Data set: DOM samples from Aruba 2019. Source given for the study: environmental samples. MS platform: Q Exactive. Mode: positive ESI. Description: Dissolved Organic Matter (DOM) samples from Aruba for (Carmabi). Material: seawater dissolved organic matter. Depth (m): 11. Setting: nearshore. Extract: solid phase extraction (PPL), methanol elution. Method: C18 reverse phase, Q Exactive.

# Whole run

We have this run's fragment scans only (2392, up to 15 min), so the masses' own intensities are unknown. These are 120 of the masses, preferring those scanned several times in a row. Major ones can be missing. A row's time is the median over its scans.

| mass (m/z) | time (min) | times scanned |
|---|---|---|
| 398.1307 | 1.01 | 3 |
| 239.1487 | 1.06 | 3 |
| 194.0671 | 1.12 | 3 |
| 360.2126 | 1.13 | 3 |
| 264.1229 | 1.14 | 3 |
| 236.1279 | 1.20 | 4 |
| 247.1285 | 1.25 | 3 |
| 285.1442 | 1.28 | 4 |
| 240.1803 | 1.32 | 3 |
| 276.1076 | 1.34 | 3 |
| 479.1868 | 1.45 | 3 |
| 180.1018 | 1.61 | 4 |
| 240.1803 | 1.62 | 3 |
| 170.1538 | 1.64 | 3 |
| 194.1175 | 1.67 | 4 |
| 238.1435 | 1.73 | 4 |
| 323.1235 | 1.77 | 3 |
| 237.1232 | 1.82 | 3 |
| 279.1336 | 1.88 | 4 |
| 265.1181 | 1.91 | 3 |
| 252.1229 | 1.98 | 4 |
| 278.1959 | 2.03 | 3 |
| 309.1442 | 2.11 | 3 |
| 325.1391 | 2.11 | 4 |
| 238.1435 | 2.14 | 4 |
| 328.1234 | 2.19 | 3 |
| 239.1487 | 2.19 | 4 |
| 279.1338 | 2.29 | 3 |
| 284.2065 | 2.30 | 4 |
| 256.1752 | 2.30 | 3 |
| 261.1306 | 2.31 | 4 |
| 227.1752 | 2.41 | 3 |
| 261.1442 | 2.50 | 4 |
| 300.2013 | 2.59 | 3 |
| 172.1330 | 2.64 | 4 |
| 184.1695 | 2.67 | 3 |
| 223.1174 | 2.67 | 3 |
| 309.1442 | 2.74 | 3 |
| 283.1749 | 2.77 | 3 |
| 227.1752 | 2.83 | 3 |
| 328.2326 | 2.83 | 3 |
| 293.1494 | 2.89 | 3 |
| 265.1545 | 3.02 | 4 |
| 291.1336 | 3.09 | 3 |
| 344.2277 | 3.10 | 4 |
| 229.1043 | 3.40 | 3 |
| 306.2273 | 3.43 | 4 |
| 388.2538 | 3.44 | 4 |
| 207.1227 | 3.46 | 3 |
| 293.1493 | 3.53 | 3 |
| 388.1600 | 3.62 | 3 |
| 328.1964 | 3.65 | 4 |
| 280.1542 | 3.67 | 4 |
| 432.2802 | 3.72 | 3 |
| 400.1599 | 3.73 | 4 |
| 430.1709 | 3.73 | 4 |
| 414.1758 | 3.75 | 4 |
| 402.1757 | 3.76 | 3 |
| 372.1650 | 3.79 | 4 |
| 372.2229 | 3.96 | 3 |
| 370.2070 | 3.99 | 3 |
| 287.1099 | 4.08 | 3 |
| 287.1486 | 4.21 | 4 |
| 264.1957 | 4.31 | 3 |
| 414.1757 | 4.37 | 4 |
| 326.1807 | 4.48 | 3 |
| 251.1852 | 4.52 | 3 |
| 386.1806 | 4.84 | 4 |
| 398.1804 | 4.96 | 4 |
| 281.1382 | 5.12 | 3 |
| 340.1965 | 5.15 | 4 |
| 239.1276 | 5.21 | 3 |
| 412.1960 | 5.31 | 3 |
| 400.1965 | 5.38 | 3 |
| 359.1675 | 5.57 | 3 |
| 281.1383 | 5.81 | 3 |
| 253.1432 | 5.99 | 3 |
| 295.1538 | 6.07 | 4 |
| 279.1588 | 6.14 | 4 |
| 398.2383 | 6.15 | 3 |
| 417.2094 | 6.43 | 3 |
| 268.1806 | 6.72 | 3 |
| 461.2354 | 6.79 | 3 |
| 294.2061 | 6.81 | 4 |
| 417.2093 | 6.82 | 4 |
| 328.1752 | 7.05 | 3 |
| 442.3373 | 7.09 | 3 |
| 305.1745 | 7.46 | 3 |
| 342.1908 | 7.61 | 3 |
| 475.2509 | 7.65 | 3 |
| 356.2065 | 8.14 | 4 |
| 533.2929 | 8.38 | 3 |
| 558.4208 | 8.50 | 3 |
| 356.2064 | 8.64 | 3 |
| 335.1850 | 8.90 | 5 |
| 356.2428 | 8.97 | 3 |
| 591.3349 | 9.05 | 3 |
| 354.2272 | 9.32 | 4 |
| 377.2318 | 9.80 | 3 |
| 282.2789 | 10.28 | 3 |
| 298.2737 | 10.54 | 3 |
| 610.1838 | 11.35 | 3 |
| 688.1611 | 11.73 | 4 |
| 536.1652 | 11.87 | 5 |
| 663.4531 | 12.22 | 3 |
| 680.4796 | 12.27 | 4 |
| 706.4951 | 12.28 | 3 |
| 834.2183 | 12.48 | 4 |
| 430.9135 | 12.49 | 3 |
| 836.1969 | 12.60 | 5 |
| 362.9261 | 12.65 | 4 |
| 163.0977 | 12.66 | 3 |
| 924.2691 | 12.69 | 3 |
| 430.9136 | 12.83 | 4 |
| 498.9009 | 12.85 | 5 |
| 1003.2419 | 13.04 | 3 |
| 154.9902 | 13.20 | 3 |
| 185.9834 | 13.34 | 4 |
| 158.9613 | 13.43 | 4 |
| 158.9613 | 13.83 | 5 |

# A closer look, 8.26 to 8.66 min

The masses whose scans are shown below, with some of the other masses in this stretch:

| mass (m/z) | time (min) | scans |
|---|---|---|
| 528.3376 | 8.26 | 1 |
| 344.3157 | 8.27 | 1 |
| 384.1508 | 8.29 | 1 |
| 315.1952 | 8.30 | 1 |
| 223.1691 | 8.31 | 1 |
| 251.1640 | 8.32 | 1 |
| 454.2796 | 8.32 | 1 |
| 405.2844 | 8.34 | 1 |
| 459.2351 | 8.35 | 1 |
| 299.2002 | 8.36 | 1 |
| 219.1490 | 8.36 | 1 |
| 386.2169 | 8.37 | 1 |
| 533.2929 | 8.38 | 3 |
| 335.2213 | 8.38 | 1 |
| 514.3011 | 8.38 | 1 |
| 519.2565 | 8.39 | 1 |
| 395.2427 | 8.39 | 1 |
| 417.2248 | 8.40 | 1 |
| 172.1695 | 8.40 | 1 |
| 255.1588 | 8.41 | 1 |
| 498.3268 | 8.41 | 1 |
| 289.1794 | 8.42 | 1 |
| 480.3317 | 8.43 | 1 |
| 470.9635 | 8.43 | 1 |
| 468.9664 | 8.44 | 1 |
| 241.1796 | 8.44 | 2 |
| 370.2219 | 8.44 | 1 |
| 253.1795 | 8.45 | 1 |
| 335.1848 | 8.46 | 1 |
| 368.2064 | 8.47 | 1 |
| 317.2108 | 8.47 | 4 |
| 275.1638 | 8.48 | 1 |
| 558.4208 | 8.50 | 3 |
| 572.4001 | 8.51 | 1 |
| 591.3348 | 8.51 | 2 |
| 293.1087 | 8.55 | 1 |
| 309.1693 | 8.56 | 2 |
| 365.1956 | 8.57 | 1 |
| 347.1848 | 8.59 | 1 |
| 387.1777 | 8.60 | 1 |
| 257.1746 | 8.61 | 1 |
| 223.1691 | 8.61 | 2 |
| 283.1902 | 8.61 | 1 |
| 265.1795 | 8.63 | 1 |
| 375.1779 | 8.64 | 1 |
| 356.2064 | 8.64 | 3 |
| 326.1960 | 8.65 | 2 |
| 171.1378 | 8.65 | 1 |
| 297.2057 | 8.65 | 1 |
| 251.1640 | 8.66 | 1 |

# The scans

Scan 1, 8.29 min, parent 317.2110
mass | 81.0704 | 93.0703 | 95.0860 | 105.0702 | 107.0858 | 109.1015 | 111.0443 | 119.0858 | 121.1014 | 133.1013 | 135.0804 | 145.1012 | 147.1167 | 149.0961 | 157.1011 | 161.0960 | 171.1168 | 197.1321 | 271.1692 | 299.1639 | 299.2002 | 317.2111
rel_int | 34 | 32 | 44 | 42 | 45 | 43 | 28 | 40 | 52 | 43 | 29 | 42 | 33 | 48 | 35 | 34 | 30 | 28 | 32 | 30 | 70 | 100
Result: Ion formula C20H29O3+; adduct and structure open. Estimated probability 1.00.
Peak formulas, by exact mass:
317.2111 = precursor
299.2002 = C20H27O2+ (H2O lost)
271.1692 = C18H23O2+ (C2H6O lost)
197.1321 = C15H17+
171.1168 = C13H15+
161.0960 = C11H13O+
157.1011 = C12H13+
149.0961 = C10H13O+
147.1167 = C11H15+
145.1012 = C11H13+
135.0804 = C9H11O+
133.1013 = C10H13+
121.1014 = C9H13+
119.0858 = C9H11+
111.0443 = C6H7O2+
109.1015 = C8H13+
107.0858 = C8H11+
105.0702 = C8H9+
95.0860 = C7H11+
93.0703 = C7H9+
81.0704 = C6H9+

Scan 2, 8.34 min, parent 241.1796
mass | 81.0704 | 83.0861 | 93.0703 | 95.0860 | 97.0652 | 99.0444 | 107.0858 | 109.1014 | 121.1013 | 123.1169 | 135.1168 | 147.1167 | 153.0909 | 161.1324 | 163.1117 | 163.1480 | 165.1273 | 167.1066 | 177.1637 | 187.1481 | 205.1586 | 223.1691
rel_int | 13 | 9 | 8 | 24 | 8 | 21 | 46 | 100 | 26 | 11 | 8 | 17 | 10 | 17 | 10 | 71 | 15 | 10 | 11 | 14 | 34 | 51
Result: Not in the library, but it fragments like 7-methylidene-10-oxo-4-propan-2-ylundec-5-enoic acid (C=C(C=CC(CCC(=O)O)C(C)C)CCC(C)=O) offset by -12.0000 = -C. Likely C14H24O3, observed as [M+H]+. The scaffold is a hypothesis.
Peak formulas, by exact mass:
223.1691 = C14H23O2+ (H2O lost)
205.1586 = C14H21O+ (2 H2O lost)
187.1481 = C14H19+ (3 H2O lost)
177.1637 = C13H21+ (CH2O2 + H2O lost)
167.1066 = C10H15O2+ (C4H10O lost)
165.1273 = C11H17O+ (C3H8O2 lost)
163.1480 = C12H19+ (C2H6O3 lost)
163.1117 = C11H15O+
161.1324 = C12H17+
153.0909 = C9H13O2+ (C5H12O lost)
147.1167 = C11H15+
135.1168 = C10H15+
123.1169 = C9H15+
121.1013 = C9H13+
109.1014 = C8H13+
107.0858 = C8H11+
99.0444 = C5H7O2+
97.0652 = C6H9O+
95.0860 = C7H11+
93.0703 = C7H9+
83.0861 = C6H11+
81.0704 = C6H9+

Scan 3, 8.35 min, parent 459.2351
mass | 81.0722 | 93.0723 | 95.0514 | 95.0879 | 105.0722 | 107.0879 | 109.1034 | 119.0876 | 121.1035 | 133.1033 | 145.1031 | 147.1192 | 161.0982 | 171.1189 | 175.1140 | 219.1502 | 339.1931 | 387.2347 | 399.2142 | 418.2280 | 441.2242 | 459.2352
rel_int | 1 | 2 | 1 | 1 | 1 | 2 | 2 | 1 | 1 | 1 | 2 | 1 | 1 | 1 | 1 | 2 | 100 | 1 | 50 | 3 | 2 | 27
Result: Ion C24H36NaO7+, likely [M+Na]+ of C24H36O7; structure open. This ion alone may not settle the call. Estimated probability 0.92.
Peak formulas, by exact mass:
459.2352 = precursor
399.2142 = C22H32NaO5+ (C2H4O2 lost)
339.1931 = C20H28NaO3+

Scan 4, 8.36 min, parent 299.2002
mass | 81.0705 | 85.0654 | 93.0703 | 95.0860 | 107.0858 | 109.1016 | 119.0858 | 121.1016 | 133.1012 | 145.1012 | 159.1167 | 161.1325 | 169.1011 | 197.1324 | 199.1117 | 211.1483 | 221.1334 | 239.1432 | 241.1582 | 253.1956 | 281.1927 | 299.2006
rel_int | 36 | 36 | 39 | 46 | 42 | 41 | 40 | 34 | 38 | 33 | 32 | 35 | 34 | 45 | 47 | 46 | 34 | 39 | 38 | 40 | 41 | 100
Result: Ion formula C20H27O2+; adduct and structure open. Estimated probability 1.00.
Peak formulas, by exact mass:
299.2006 = precursor
253.1956 = C19H25+ (CH2O2 lost)
241.1582 = C17H21O+ (C3H6O lost)
239.1432 = C17H19O+ (C3H8O lost)
221.1334 = C17H17+
211.1483 = C16H19+ (C4H8O2 lost)
199.1117 = C14H15O+
197.1324 = C15H17+
169.1011 = C13H13+
161.1325 = C12H17+
159.1167 = C12H15+
145.1012 = C11H13+
133.1012 = C10H13+
121.1016 = C9H13+
119.0858 = C9H11+
109.1016 = C8H13+
107.0858 = C8H11+
95.0860 = C7H11+
93.0703 = C7H9+
85.0654 = C5H9O+
81.0705 = C6H9+

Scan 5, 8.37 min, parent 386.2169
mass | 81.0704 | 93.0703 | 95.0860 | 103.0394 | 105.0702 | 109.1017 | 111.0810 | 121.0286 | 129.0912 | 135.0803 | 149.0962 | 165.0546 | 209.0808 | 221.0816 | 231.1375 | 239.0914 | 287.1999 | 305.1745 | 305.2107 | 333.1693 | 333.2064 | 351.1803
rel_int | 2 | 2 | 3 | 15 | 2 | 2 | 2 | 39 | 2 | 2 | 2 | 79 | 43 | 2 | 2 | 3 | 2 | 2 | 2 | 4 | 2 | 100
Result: Ion C19H32NO7+, likely [M+NH4]+ of C19H28O7; structure open. Estimated probability 0.79.
Peak formulas, by exact mass:
351.1803 = C19H27O6+ (H2O + NH3 lost)
209.0808 = C11H13O4+
165.0546 = C9H9O3+
121.0286 = C7H5O2+
103.0394 = C4H7O3+

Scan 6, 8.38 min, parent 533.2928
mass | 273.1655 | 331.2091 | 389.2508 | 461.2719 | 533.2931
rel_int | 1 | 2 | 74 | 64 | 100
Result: Ion C24H46NaO11+, likely [M+Na]+ of C24H46O11; structure open. Estimated probability 0.75.
Peak formulas, by exact mass:
533.2931 = precursor
461.2719 = C21H42NaO9+ (C3H4O2 lost)
389.2508 = C18H38NaO7+

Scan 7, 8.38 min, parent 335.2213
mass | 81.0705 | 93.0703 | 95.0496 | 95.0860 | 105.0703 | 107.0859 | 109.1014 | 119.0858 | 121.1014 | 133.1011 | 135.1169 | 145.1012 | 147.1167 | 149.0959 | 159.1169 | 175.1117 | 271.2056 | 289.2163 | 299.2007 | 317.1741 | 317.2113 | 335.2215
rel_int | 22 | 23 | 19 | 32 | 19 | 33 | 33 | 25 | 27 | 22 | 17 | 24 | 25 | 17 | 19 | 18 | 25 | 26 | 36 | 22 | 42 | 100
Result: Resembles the [M+H]+ spectrum of 5-[2-(furan-3-yl)ethyl]-8a-(hydroxymethyl)-5,6-dimethyl-3,4,4a,6,7,8-hexahydronaphthalene-1-carboxylic acid (CC1CCC2(CO)C(C(=O)O)=CCCC2C1(C)CCc1ccoc1, m/z 333.2060); the precursor differs by +H2. So [M+H]+ of C20H30O4. The formula is firmer than the structure.
Peak formulas, by exact mass:
335.2215 = precursor
317.2113 = C20H29O3+ (H2O lost)
299.2007 = C20H27O2+ (2 H2O lost)
271.2056 = C19H27O+ (CH2O2 + H2O lost)
175.1117 = C12H15O+
159.1169 = C12H15+
149.0959 = C10H13O+
147.1167 = C11H15+
145.1012 = C11H13+
135.1169 = C10H15+
133.1011 = C10H13+
121.1014 = C9H13+
119.0858 = C9H11+
109.1014 = C8H13+
107.0859 = C8H11+
105.0703 = C8H9+
95.0860 = C7H11+
95.0496 = C6H7O+
93.0703 = C7H9+
81.0705 = C6H9+

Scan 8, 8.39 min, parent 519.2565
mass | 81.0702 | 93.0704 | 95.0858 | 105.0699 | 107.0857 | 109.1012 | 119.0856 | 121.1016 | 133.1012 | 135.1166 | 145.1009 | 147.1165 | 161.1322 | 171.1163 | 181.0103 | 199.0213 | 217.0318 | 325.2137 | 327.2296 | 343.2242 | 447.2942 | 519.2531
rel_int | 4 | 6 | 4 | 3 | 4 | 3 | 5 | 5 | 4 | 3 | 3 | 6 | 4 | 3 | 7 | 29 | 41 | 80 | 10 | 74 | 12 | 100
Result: Neutral losses: C6H8O6 to 343.2242. Small ions: 133.1012 C10H13+, 121.1016 C9H13+, 119.0856 C9H11+, 107.0857 C8H11+, 93.0704 C7H9+.

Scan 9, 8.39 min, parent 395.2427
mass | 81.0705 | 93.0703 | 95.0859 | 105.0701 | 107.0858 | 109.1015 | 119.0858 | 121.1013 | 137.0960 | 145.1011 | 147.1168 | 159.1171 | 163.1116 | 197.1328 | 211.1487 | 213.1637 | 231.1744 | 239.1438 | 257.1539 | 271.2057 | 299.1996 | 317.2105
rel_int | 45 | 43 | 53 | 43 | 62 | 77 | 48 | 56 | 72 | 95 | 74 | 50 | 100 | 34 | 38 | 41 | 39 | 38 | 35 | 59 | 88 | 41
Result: Ion C22H35O6+, likely [M+H]+ of C22H34O6; structure open. Estimated probability 0.92.
Peak formulas, by exact mass:
271.2057 = C19H27O+
231.1744 = C16H23O+
213.1637 = C16H21+
211.1487 = C16H19+
197.1328 = C15H17+
163.1116 = C11H15O+
159.1171 = C12H15+
147.1168 = C11H15+
145.1011 = C11H13+
137.0960 = C9H13O+
121.1013 = C9H13+
119.0858 = C9H11+
109.1015 = C8H13+
107.0858 = C8H11+
105.0701 = C8H9+
95.0859 = C7H11+
93.0703 = C7H9+
81.0705 = C6H9+

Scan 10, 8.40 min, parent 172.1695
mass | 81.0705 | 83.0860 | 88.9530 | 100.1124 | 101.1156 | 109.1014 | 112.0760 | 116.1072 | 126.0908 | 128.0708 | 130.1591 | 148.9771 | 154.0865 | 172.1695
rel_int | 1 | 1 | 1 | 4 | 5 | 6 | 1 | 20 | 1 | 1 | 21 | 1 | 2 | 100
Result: Ion C10H22NO+, likely [M+H]+ of C10H21NO; structure open. Estimated probability 0.95. Class: Carboxylic acids and derivatives.
Ranked candidates for C10H21NO [M+H]+:
N,N-Dibutylacetamide, CCCCN(CCCC)C(C)=O (17%)
not listed (83%)
Peak formulas, by exact mass:
172.1695 = precursor
130.1591 = C8H20N+ (C2H2O lost)
116.1072 = C6H14NO+ (C4H8 lost)
109.1014 = C8H13+
100.1124 = C6H14N+ (C4H8O lost)

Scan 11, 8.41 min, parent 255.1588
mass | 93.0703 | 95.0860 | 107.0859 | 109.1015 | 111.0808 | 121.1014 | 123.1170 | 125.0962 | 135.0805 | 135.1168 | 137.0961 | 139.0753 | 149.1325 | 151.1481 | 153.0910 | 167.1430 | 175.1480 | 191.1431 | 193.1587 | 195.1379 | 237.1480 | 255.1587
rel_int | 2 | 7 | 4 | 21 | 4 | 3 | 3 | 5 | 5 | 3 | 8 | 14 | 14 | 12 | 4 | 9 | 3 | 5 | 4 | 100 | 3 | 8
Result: Ion formula C14H23O4+; adduct and structure open. Estimated probability 0.99.
Peak formulas, by exact mass:
255.1587 = precursor
195.1379 = C12H19O2+ (C2H4O2 lost)
191.1431 = C13H19O+ (CH2O2 + H2O lost)
167.1430 = C11H19O+ (C3H4O3 lost)
151.1481 = C11H19+
149.1325 = C11H17+
139.0753 = C8H11O2+
137.0961 = C9H13O+
135.0805 = C9H11O+
125.0962 = C8H13O+
111.0808 = C7H11O+
109.1015 = C8H13+
107.0859 = C8H11+
95.0860 = C7H11+

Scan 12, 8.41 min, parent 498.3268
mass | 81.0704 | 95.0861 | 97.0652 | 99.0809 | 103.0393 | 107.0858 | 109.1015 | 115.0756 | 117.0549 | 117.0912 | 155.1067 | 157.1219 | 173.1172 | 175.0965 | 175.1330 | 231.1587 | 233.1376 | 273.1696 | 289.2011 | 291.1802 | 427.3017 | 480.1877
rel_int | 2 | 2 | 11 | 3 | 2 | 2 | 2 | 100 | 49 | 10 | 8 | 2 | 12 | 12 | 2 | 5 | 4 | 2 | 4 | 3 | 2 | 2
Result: Ion C23H48NO10+, likely [M+NH4]+ of C23H44O10; structure open. Estimated probability 0.99.
Peak formulas, by exact mass:
231.1587 = C12H23O4+
175.0965 = C8H15O4+
173.1172 = C9H17O3+
155.1067 = C9H15O2+
117.0912 = C6H13O2+
117.0549 = C5H9O3+
115.0756 = C6H11O2+
97.0652 = C6H9O+

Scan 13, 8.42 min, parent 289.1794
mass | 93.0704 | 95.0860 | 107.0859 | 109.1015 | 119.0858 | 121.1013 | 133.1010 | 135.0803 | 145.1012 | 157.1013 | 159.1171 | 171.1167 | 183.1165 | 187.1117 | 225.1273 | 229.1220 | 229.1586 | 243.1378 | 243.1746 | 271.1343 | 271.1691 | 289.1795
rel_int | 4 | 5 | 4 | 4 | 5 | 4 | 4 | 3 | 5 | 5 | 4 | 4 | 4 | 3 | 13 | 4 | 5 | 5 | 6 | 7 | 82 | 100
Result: Ion formula C18H25O3+; adduct and structure open. Estimated probability 0.99.
Peak formulas, by exact mass:
289.1795 = precursor
271.1691 = C18H23O2+ (H2O lost)
243.1746 = C17H23O+ (CH2O2 lost)
243.1378 = C16H19O2+ (C2H6O lost)
229.1586 = C16H21O+ (C2H4O2 lost)
229.1220 = C15H17O2+ (C3H8O lost)
225.1273 = C16H17O+
187.1117 = C13H15O+
183.1165 = C14H15+
171.1167 = C13H15+
159.1171 = C12H15+
157.1013 = C12H13+
145.1012 = C11H13+
135.0803 = C9H11O+
133.1010 = C10H13+
121.1013 = C9H13+
119.0858 = C9H11+
109.1015 = C8H13+
107.0859 = C8H11+
95.0860 = C7H11+
93.0704 = C7H9+

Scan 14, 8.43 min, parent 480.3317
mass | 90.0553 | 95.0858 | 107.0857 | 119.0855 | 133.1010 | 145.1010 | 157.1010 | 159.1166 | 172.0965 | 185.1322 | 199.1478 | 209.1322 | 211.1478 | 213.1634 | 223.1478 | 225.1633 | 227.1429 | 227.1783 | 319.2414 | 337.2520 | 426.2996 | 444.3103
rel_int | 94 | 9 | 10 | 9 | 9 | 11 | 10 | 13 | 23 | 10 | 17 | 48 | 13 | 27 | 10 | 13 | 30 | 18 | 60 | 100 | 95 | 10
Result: [M+H]+, C27H45NO6, CC(NC(=O)CCC(C)C1CCC2C3C(O)CC4CC(O)CCC4(C)C3CC(O)C12C)C(=O)O, Ala-CA [level 2] Regioisomers cannot be ruled out by MS2.
Peak formulas, by exact mass:
444.3103 = C27H42NO4+ (2 H2O lost)
426.2996 = C27H40NO3+ (3 H2O lost)
227.1429 = C16H19O+
225.1633 = C17H21+
223.1478 = C17H19+
213.1634 = C16H21+
211.1478 = C16H19+
209.1322 = C16H17+
199.1478 = C15H19+
185.1322 = C14H17+
172.0965 = C8H14NO3+
159.1166 = C12H15+
157.1010 = C12H13+
145.1010 = C11H13+
133.1010 = C10H13+
119.0855 = C9H11+
107.0857 = C8H11+
95.0858 = C7H11+
90.0553 = C3H8NO2+

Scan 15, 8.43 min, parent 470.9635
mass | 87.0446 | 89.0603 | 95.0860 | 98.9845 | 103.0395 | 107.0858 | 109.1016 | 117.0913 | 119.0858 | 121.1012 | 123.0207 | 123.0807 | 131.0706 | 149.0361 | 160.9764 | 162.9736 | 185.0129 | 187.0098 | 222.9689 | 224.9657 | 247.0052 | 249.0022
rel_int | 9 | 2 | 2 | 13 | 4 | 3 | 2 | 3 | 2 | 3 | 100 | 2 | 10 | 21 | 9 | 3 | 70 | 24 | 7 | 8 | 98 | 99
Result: Small ions: 131.0706 C6H11O3+, 87.0446 C4H7O2+.

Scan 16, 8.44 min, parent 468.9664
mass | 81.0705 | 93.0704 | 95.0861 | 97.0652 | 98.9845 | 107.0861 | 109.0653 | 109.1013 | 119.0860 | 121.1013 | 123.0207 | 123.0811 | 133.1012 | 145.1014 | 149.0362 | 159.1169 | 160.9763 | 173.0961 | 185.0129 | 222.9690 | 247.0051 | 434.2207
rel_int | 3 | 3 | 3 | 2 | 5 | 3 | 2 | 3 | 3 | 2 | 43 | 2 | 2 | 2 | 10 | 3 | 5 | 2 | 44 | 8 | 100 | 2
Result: Ion formula probably C11H23Cl4O7P2+. Estimated probability 0.64.
Ranked candidates for C11H22Cl4O7P2 [M+H]+:
CC(COP(=O)(OCCCl)OCCCl)P(=O)(OCCCl)OCCCl (14%)
O=P(CCCOP(=O)(OCCCl)OCCCl)(OCCCl)OCCCl (in silico) (7%)
CC(C)(OP(=O)(OCCCl)OCCCl)P(=O)(OCCCl)OCCCl (5%)
not listed (74%)

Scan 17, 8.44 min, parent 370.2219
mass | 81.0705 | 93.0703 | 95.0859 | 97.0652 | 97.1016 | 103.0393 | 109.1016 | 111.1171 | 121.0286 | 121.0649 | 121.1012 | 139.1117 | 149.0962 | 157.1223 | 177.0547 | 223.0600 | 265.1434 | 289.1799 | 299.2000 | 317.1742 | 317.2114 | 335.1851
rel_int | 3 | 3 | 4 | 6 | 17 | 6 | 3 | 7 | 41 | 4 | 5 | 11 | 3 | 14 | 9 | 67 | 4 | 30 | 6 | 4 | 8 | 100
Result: Ion C19H32NO6+, likely [M+NH4]+ of C19H28O6; structure open. Estimated probability 0.95.
Peak formulas, by exact mass:
335.1851 = C19H27O5+ (H2O + NH3 lost)
289.1799 = C18H25O3+
265.1434 = C15H21O4+
177.0547 = C10H9O3+
157.1223 = C9H17O2+
139.1117 = C9H15O+
121.1012 = C9H13+
121.0649 = C8H9O+
121.0286 = C7H5O2+
111.1171 = C8H15+
103.0393 = C4H7O3+
97.1016 = C7H13+
97.0652 = C6H9O+

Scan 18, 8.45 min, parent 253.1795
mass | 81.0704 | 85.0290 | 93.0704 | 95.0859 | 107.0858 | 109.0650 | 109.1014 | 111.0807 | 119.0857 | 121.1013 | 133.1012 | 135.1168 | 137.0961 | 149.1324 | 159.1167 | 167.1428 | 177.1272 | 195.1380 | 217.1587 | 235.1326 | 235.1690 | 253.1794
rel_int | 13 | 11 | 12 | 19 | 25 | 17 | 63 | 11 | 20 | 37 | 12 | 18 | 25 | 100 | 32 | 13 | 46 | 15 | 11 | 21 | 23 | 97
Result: Ion formula C15H25O3+; adduct and structure open. Estimated probability 1.00.
Peak formulas, by exact mass:
253.1794 = precursor
235.1690 = C15H23O2+ (H2O lost)
217.1587 = C15H21O+ (2 H2O lost)
195.1380 = C12H19O2+ (C3H6O lost)
177.1272 = C12H17O+ (C3H8O2 lost)
167.1428 = C11H19O+ (C4H6O2 lost)
159.1167 = C12H15+
149.1324 = C11H17+
137.0961 = C9H13O+
135.1168 = C10H15+
133.1012 = C10H13+
121.1013 = C9H13+
119.0857 = C9H11+
111.0807 = C7H11O+
109.1014 = C8H13+
109.0650 = C7H9O+
107.0858 = C8H11+
95.0859 = C7H11+
93.0704 = C7H9+
85.0290 = C4H5O2+
81.0704 = C6H9+

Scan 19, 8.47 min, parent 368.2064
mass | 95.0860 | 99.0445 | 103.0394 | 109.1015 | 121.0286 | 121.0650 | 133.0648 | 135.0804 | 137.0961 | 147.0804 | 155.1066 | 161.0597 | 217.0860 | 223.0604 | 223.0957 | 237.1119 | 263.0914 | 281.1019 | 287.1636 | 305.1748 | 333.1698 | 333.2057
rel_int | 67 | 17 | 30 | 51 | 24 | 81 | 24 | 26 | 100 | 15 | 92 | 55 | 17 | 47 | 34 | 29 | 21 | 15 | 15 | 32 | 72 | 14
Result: Ion C19H30NO6+, likely [M+NH4]+ of C19H26O6; structure open. Estimated probability 0.99.
Peak formulas, by exact mass:
333.1698 = C19H25O5+ (H2O + NH3 lost)
305.1748 = C18H25O4+ (CH5NO2 lost)
287.1636 = C18H23O3+
281.1019 = C14H17O6+ (C5H13N lost)
237.1119 = C13H17O4+
223.0604 = C11H11O5+
161.0597 = C10H9O2+
155.1066 = C9H15O2+
147.0804 = C10H11O+
137.0961 = C9H13O+
135.0804 = C9H11O+
133.0648 = C9H9O+
121.0650 = C8H9O+
121.0286 = C7H5O2+
109.1015 = C8H13+
103.0394 = C4H7O3+
99.0445 = C5H7O2+
95.0860 = C7H11+

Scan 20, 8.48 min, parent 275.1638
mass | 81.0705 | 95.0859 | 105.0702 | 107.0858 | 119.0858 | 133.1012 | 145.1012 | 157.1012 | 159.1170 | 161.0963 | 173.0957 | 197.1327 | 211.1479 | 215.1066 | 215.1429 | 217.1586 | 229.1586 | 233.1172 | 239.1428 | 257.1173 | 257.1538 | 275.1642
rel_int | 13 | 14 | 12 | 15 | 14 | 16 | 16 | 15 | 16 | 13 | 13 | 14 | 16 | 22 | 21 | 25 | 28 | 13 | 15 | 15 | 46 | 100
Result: Ion formula C17H23O3+; adduct and structure open. Estimated probability 1.00.
Peak formulas, by exact mass:
275.1642 = precursor
257.1538 = C17H21O2+ (H2O lost)
239.1428 = C17H19O+ (2 H2O lost)
233.1172 = C14H17O3+ (C3H6 lost)
229.1586 = C16H21O+ (CH2O2 lost)
217.1586 = C15H21O+ (C2H2O2 lost)
215.1429 = C15H19O+ (C2H4O2 lost)
215.1066 = C14H15O2+ (C3H8O lost)
211.1479 = C16H19+ (CH2O2 + H2O lost)
197.1327 = C15H17+ (C2H6O3 lost)
173.0957 = C12H13O+
161.0963 = C11H13O+
159.1170 = C12H15+
157.1012 = C12H13+
145.1012 = C11H13+
133.1012 = C10H13+
119.0858 = C9H11+
107.0858 = C8H11+
105.0702 = C8H9+
95.0859 = C7H11+
81.0705 = C6H9+

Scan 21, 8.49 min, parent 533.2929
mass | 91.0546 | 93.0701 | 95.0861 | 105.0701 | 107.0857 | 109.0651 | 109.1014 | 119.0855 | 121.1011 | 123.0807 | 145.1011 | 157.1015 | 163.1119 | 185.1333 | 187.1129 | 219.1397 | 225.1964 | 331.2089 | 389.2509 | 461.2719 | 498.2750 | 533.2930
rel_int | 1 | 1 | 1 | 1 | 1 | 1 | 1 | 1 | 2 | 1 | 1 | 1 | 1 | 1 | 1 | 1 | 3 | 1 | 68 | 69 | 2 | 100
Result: Ion C24H46NaO11+, likely [M+Na]+ of C24H46O11; structure open. Estimated probability 0.74.
Peak formulas, by exact mass:
533.2930 = precursor
461.2719 = C21H42NaO9+ (C3H4O2 lost)
389.2509 = C18H38NaO7+

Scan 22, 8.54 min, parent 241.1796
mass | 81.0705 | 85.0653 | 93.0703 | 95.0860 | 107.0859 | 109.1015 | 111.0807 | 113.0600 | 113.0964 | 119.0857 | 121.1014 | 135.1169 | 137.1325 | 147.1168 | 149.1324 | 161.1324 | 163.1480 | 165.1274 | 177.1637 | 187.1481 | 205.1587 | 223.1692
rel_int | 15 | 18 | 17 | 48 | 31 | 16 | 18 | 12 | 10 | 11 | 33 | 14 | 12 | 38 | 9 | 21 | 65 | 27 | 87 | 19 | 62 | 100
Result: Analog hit: FA 18:2;O | [M+H]+ | delta -56.0626 | -C4H8. Ion C14H25O3+, neutral C14H24O3. Most simply C4H8 fewer (shorter chain), position undetermined. The formula is firmer than the structure.
Peak formulas, by exact mass:
223.1692 = C14H23O2+ (H2O lost)
205.1587 = C14H21O+ (2 H2O lost)
187.1481 = C14H19+ (3 H2O lost)
177.1637 = C13H21+ (CH2O2 + H2O lost)
165.1274 = C11H17O+ (C3H8O2 lost)
163.1480 = C12H19+ (C2H6O3 lost)
161.1324 = C12H17+
149.1324 = C11H17+ (C3H8O3 lost)
147.1168 = C11H15+
137.1325 = C10H17+
135.1169 = C10H15+
121.1014 = C9H13+
119.0857 = C9H11+
111.0807 = C7H11O+
109.1015 = C8H13+
107.0859 = C8H11+
95.0860 = C7H11+
93.0703 = C7H9+
81.0705 = C6H9+

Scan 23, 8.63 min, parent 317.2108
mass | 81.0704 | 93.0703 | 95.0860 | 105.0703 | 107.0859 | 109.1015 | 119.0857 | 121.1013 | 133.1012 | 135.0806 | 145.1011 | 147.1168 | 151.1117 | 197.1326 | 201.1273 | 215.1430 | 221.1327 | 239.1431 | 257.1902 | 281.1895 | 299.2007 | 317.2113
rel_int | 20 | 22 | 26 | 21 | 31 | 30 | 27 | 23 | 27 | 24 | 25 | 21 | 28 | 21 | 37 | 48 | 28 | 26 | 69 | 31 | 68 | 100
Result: Ion formula C20H29O3+; adduct and structure open. Estimated probability 1.00.
Peak formulas, by exact mass:
317.2113 = precursor
299.2007 = C20H27O2+ (H2O lost)
281.1895 = C20H25O+ (2 H2O lost)
257.1902 = C18H25O+ (C2H4O2 lost)
239.1431 = C17H19O+
221.1327 = C17H17+
215.1430 = C15H19O+
201.1273 = C14H17O+
197.1326 = C15H17+
151.1117 = C10H15O+
147.1168 = C11H15+
145.1011 = C11H13+
135.0806 = C9H11O+
133.1012 = C10H13+
121.1013 = C9H13+
119.0857 = C9H11+
109.1015 = C8H13+
107.0859 = C8H11+
105.0703 = C8H9+
95.0860 = C7H11+
93.0703 = C7H9+
81.0704 = C6H9+

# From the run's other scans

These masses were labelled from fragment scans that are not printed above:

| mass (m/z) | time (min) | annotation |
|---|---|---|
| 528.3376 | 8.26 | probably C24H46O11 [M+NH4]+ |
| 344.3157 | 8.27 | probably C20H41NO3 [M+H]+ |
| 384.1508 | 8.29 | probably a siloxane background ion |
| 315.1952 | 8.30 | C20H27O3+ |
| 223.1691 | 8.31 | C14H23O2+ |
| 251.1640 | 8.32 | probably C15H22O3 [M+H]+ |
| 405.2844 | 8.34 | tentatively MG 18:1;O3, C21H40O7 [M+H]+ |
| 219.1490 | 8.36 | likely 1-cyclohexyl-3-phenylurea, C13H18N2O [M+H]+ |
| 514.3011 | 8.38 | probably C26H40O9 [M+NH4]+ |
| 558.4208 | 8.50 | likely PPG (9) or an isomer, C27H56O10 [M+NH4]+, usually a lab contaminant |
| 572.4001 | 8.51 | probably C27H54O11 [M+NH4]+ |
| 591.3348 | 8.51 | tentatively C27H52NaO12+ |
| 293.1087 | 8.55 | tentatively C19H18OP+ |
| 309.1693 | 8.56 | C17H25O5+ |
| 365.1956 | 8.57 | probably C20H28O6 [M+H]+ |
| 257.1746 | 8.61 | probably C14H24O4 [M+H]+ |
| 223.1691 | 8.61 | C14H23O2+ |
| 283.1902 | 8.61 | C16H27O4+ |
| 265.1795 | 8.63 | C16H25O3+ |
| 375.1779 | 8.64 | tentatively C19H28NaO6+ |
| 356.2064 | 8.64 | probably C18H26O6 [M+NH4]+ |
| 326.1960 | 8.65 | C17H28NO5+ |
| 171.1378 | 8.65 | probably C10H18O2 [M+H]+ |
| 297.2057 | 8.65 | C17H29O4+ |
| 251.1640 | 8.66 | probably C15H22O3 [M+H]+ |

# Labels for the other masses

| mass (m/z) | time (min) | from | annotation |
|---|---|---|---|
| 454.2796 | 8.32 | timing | probably [M+NH4]+ of the molecule that gives 459.2351 (C24H36O7) |
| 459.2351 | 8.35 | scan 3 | probably C24H36O7 [M+Na]+ |
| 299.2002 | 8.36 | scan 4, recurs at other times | C20H27O2+ (perhaps background, or a peak's tail) |
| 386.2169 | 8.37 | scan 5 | probably C19H28O7 [M+NH4]+, in a PEG-type series, so probably a contaminant |
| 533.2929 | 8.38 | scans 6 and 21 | probably C24H46O11 [M+Na]+ |
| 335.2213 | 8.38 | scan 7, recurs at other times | probably C20H30O4 [M+H]+ (perhaps background, or a peak's tail) |
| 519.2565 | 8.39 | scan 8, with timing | probably [M+K]+ of the molecule that gives 498.3268 (C23H44O10) |
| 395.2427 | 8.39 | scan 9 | probably C22H34O6 [M+H]+ |
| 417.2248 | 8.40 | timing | probably [M+Na]+ of the molecule that gives 395.2427 (C22H34O6) |
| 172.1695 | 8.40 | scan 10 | probably C10H21NO [M+H]+ |
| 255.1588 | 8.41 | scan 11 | C14H23O4+ |
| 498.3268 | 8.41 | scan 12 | probably C23H44O10 [M+NH4]+ |
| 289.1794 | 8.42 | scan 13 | C18H25O3+ |
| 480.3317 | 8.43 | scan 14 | putatively Ala-CA, C27H45NO6 [M+H]+ |
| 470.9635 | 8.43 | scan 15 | not assigned |
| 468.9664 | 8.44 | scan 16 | tentatively C11H23Cl4O7P2+ |
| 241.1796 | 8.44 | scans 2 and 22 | probably C14H24O3 [M+H]+ |
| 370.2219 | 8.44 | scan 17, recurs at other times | probably C19H28O6 [M+NH4]+ (perhaps background, or a peak's tail) |
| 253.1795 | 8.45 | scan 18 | C15H25O3+ |
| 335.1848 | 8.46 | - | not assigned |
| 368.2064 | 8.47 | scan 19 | probably C19H26O6 [M+NH4]+ |
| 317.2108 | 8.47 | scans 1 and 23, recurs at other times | C20H29O3+ (perhaps background, or a peak's tail) |
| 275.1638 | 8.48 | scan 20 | C17H23O3+ |
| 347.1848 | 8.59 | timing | probably [M+H-H2O]+ of the molecule that gives 365.1956 (C20H28O6) |
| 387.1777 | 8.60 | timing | probably [M+Na]+ of the molecule that gives 365.1956 (C20H28O6) |

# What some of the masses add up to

- At 8.35 min, 2 masses probably come from one molecule, C24H36O7: 459.2351 [M+Na]+ and 454.2796 [M+NH4]+.
- At 8.39 min, 2 masses probably come from one molecule, C22H34O6: 395.2427 [M+H]+ and 417.2248 [M+Na]+.
- At 8.41 min, 2 masses probably come from one molecule, C23H44O10: 498.3268 [M+NH4]+ and 519.2565 [M+K]+.
- At 8.57 min, 3 masses probably come from one molecule, C20H28O6: 365.1956 [M+H]+, 387.1777 [M+Na]+ and 347.1848 [M+H-H2O]+.